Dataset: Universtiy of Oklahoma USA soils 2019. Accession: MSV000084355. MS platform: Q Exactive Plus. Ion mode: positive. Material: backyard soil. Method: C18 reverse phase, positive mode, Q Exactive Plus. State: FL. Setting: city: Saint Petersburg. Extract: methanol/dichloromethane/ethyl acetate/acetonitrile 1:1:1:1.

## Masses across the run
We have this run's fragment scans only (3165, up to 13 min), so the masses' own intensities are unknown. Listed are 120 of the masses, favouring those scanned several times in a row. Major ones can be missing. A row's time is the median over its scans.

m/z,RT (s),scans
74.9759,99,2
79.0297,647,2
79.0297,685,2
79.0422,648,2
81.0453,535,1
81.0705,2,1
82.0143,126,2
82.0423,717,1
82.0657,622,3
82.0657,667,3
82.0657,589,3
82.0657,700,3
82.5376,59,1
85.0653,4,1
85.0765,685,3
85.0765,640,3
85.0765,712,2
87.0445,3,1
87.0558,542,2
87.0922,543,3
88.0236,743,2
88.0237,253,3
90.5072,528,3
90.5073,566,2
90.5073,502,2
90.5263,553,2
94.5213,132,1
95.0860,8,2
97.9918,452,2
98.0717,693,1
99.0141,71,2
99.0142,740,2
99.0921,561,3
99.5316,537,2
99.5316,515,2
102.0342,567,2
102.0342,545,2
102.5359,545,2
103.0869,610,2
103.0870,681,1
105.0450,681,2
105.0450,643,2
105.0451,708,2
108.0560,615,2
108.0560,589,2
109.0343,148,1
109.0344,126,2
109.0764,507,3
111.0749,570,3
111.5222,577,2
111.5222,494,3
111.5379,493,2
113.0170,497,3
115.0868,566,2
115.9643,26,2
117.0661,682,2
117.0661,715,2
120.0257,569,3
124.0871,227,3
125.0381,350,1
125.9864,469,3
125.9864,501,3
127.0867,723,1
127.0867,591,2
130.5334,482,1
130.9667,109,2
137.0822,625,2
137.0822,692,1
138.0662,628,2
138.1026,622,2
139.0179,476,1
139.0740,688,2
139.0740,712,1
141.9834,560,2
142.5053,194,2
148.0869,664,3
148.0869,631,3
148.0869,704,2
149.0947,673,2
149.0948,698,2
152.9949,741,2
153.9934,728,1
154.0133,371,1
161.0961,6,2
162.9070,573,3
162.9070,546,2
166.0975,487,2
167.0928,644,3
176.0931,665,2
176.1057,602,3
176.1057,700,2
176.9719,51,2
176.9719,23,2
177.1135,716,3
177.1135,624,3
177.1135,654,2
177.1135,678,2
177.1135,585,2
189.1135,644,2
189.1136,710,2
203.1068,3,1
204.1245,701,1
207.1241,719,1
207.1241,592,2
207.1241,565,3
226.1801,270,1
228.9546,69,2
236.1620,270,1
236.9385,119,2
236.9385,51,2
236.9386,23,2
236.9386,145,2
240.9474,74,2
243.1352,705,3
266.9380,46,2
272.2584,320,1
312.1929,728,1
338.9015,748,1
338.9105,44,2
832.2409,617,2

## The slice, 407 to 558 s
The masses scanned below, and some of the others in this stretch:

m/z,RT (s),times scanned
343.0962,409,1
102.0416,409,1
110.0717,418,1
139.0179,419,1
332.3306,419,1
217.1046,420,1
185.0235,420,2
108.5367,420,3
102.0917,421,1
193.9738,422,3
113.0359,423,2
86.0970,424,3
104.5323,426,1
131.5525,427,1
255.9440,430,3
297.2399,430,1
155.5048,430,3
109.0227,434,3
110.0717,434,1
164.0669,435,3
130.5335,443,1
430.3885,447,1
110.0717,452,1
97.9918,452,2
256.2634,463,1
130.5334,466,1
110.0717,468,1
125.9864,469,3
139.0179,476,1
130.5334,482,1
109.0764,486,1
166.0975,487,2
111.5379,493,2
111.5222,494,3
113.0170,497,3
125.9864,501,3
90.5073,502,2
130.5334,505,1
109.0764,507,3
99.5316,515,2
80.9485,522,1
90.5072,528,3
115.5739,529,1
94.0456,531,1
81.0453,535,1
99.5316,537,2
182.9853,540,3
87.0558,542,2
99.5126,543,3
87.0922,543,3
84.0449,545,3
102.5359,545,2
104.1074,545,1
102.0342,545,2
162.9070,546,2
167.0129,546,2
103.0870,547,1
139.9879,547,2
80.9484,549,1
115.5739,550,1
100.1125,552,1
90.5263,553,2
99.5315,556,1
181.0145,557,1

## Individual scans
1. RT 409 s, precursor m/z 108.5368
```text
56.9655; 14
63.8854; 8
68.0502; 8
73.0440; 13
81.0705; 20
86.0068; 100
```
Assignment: No formula scored well. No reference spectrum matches.

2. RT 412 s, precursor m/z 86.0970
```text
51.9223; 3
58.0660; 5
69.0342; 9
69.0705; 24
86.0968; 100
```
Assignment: C5H12N+; most likely C5H11N as [M+H]+. No structure assigned.
Possible structures for C5H11N [M+H]+ (probability):
  Piperidine, C1CCNCC1 0.20
  3-methylbutan-1-imine, CC(C)CC=N 0.10
  2-methylbutan-1-imine, CCC(C)C=N 0.04
  something else 0.66
Annotated peaks:
  m/z 58.0660 C3H8N+ loss of C2H4
  m/z 69.0705 C5H9+ loss of NH3
  m/z 86.0968 C5H12N+ precursor

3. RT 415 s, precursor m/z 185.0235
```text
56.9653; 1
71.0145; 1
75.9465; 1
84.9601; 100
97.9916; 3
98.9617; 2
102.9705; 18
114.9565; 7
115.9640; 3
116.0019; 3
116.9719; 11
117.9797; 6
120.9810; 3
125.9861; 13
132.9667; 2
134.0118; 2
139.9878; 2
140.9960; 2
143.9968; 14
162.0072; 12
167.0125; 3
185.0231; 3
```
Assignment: Likely calcium adduct ion: CaC5H9N2O3+.

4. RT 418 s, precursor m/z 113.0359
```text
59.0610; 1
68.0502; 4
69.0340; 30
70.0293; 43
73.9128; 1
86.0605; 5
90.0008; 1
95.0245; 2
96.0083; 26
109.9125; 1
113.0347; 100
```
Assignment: [M+H]+ of C4H4N2O2; best candidate, uncertain: Uracil, O=c1cc[nH]c(=O)[nH]1.
Possible structures for C4H4N2O2 [M+H]+ (probability):
  Uracil, O=c1cc[nH]c(=O)[nH]1 0.52
  something else 0.48
Annotated peaks:
  m/z 70.0293 C3H4NO+ loss of HNCO
  m/z 95.0245 C4H3N2O+ loss of H2O
  m/z 96.0083 C4H2NO2+ loss of NH3
  m/z 113.0347 C4H5N2O2+ precursor

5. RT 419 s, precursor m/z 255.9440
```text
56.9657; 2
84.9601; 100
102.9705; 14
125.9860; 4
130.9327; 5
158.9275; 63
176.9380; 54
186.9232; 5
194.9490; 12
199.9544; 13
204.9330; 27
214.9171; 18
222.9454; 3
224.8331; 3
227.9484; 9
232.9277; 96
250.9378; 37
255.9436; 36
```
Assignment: Reads as inorganic or metal-containing ion.

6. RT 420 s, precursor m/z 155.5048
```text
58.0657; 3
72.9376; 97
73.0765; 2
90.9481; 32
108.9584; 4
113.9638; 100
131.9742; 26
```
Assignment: Reads as inorganic or metal-containing ion.

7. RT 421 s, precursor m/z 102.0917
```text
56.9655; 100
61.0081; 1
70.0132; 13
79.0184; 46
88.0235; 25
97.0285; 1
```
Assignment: Tentative composition C5H12NO+. This spectrum alone may not be enough to confirm it. Much of the strong signal is not assigned to this ion.

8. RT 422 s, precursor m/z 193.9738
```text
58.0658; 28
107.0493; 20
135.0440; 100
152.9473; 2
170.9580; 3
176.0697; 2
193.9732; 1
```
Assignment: No formula scored well. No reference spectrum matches.

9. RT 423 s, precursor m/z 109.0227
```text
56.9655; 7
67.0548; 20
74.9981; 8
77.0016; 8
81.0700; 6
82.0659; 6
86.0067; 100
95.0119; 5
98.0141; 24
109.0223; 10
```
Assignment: No formula scored well. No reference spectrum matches.

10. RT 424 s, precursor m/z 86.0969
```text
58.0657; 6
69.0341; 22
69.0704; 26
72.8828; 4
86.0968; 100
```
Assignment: C5H12N+; most likely C5H11N as [M+H]+. No structure assigned.
Possible structures for C5H11N [M+H]+ (probability):
  Piperidine, C1CCNCC1 0.20
  3-methylbutan-1-imine, CC(C)CC=N 0.10
  2-methylbutan-1-imine, CCC(C)C=N 0.04
  something else 0.66
Annotated peaks:
  m/z 58.0657 C3H8N+ loss of C2H4
  m/z 69.0704 C5H9+ loss of NH3
  m/z 86.0968 C5H12N+ precursor

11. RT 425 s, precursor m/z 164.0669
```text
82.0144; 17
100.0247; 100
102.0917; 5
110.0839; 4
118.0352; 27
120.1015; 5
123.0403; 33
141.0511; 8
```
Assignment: Likely magnesium adduct ion: MgC6H10N3O+.

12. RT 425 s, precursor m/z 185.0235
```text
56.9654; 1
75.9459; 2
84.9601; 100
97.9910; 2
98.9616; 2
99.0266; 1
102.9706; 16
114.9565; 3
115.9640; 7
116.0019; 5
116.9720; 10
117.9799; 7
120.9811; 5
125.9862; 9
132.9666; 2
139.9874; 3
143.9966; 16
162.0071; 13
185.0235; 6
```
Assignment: Likely calcium adduct ion: CaC5H9N2O3+.

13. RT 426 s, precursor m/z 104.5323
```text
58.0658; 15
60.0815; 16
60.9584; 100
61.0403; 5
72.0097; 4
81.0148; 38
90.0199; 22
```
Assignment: No formula scored well. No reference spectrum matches.

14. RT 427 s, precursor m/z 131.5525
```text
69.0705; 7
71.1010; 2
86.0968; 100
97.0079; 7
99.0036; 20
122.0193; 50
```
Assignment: No formula scored well. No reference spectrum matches.

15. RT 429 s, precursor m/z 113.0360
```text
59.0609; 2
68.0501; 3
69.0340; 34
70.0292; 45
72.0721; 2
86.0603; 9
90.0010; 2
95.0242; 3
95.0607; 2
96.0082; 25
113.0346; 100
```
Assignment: [M+H]+ of C4H4N2O2; best candidate, uncertain: Uracil, O=c1cc[nH]c(=O)[nH]1.
Possible structures for C4H4N2O2 [M+H]+ (probability):
  Uracil, O=c1cc[nH]c(=O)[nH]1 0.52
  something else 0.48
Annotated peaks:
  m/z 70.0292 C3H4NO+ loss of HNCO
  m/z 95.0242 C4H3N2O+ loss of H2O
  m/z 96.0082 C4H2NO2+ loss of NH3
  m/z 113.0346 C4H5N2O2+ precursor

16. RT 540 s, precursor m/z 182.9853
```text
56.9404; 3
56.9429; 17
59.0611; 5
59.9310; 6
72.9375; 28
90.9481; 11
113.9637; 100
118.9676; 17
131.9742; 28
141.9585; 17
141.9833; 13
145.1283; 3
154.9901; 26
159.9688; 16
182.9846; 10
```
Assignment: Reads as inorganic or metal-containing ion.

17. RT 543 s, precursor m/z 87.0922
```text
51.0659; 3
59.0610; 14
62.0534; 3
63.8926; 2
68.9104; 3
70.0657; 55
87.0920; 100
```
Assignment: C4H11N2+; most likely C4H10N2 as [M+H]+. No structure assigned.
Possible structures for C4H10N2 [M+H]+ (probability):
  Piperazine, C1CNCCN1 0.45
  something else 0.55
Annotated peaks:
  m/z 59.0610 C2H7N2+ loss of C2H4
  m/z 70.0657 C4H8N+ loss of NH3
  m/z 87.0920 C4H11N2+ precursor

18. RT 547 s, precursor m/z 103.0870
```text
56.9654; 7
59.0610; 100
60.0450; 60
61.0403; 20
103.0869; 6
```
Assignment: C4H11N2O+; most likely C4H10N2O as [M+H]+. No structure assigned.
Possible structures for C4H10N2O [M+H]+ (probability):
  2,5-dimethyl-1,3,4-oxadiazolidine, CC1NNC(C)O1 0.09
  3,5-dimethyl-1,2,4-oxadiazolidine, CC1NOC(C)N1 0.03
  something else 0.88
Annotated peaks:
  m/z 59.0610 C2H7N2+ loss of C2H4O
  m/z 60.0450 C2H6NO+ loss of C2H5N
  m/z 103.0869 C4H11N2O+ precursor

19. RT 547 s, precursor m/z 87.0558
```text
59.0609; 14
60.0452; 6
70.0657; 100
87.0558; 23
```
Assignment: Tentative composition C3H7N2O+. This spectrum alone may not be enough to confirm it.

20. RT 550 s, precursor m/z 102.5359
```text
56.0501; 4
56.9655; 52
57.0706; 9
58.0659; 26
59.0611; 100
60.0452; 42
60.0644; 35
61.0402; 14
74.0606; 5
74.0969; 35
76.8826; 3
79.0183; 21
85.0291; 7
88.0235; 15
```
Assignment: No formula scored well. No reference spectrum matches.

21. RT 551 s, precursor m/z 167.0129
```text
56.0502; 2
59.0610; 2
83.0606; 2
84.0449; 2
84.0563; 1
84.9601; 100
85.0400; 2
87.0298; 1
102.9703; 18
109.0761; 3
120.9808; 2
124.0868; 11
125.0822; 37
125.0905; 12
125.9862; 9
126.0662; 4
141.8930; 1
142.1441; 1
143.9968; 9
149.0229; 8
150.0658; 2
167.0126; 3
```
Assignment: Reads as inorganic or metal-containing ion.

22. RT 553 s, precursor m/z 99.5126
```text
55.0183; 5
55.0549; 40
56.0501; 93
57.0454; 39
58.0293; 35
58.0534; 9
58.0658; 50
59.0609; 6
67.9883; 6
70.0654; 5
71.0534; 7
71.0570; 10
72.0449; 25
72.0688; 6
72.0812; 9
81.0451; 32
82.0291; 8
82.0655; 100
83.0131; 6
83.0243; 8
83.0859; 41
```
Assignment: No formula scored well. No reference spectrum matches.

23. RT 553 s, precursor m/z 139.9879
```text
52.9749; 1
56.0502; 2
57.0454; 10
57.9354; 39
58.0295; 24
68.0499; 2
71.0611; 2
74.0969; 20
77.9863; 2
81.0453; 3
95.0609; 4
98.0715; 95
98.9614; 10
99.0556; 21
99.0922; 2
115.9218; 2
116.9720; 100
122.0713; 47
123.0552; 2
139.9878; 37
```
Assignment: No formula scored well. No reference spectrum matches.

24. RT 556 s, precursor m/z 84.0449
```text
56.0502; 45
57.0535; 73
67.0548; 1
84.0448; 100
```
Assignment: Composition C4H6NO+; not identified further. Possibly formed in the source.

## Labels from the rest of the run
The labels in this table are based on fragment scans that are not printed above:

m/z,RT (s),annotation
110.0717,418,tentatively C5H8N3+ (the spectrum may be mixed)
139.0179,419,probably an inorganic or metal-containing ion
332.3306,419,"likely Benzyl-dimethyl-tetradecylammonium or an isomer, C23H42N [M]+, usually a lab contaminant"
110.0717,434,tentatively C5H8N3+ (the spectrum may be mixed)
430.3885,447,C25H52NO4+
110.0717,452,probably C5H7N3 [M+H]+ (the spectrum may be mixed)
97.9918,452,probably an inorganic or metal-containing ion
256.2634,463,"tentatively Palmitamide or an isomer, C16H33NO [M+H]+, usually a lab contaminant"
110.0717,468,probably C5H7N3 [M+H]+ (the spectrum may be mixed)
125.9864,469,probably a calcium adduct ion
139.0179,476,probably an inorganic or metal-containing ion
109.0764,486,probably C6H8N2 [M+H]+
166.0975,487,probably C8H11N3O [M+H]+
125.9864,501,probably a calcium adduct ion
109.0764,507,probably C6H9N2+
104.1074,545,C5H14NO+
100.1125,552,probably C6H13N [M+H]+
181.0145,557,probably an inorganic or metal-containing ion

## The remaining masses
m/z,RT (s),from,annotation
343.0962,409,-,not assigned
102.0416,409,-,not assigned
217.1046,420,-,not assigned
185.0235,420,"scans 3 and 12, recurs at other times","probably a calcium adduct ion (perhaps background, or a peak's tail)"
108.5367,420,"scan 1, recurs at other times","not assigned (perhaps background, or a peak's tail)"
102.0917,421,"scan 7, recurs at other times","tentatively C5H12NO+ (the spectrum may be mixed) (perhaps background, or a peak's tail)"
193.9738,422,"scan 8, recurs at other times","not assigned (perhaps background, or a peak's tail)"
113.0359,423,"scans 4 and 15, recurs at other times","tentatively Uracil, C4H4N2O2 [M+H]+ (perhaps background, or a peak's tail)"
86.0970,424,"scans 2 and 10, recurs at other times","probably C5H11N [M+H]+ (perhaps background, or a peak's tail)"
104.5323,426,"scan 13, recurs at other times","not assigned (perhaps background, or a peak's tail)"
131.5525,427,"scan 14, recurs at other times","not assigned (perhaps background, or a peak's tail)"
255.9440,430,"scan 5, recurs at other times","probably an inorganic or metal-containing ion (perhaps background, or a peak's tail)"
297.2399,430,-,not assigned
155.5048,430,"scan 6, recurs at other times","probably an inorganic or metal-containing ion (perhaps background, or a peak's tail)"
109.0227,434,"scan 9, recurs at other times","not assigned (perhaps background, or a peak's tail)"
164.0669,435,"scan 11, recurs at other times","probably a magnesium adduct ion (perhaps background, or a peak's tail)"
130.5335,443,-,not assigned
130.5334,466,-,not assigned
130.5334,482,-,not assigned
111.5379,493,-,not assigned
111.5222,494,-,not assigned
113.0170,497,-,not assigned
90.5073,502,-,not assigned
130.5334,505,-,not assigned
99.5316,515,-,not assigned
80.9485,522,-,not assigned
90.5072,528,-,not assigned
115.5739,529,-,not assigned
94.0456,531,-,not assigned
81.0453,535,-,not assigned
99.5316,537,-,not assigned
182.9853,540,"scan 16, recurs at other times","probably an inorganic or metal-containing ion (perhaps background, or a peak's tail)"
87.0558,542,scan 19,tentatively C3H7N2O+
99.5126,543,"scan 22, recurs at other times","not assigned (perhaps background, or a peak's tail)"
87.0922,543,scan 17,probably C4H10N2 [M+H]+
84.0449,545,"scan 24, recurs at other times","probably C4H6NO+ (perhaps background, or a peak's tail)"
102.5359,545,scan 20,not assigned
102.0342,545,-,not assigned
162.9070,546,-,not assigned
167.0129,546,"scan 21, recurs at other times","probably an inorganic or metal-containing ion (perhaps background, or a peak's tail)"
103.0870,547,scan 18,probably C4H10N2O [M+H]+
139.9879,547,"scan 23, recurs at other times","not assigned (perhaps background, or a peak's tail)"
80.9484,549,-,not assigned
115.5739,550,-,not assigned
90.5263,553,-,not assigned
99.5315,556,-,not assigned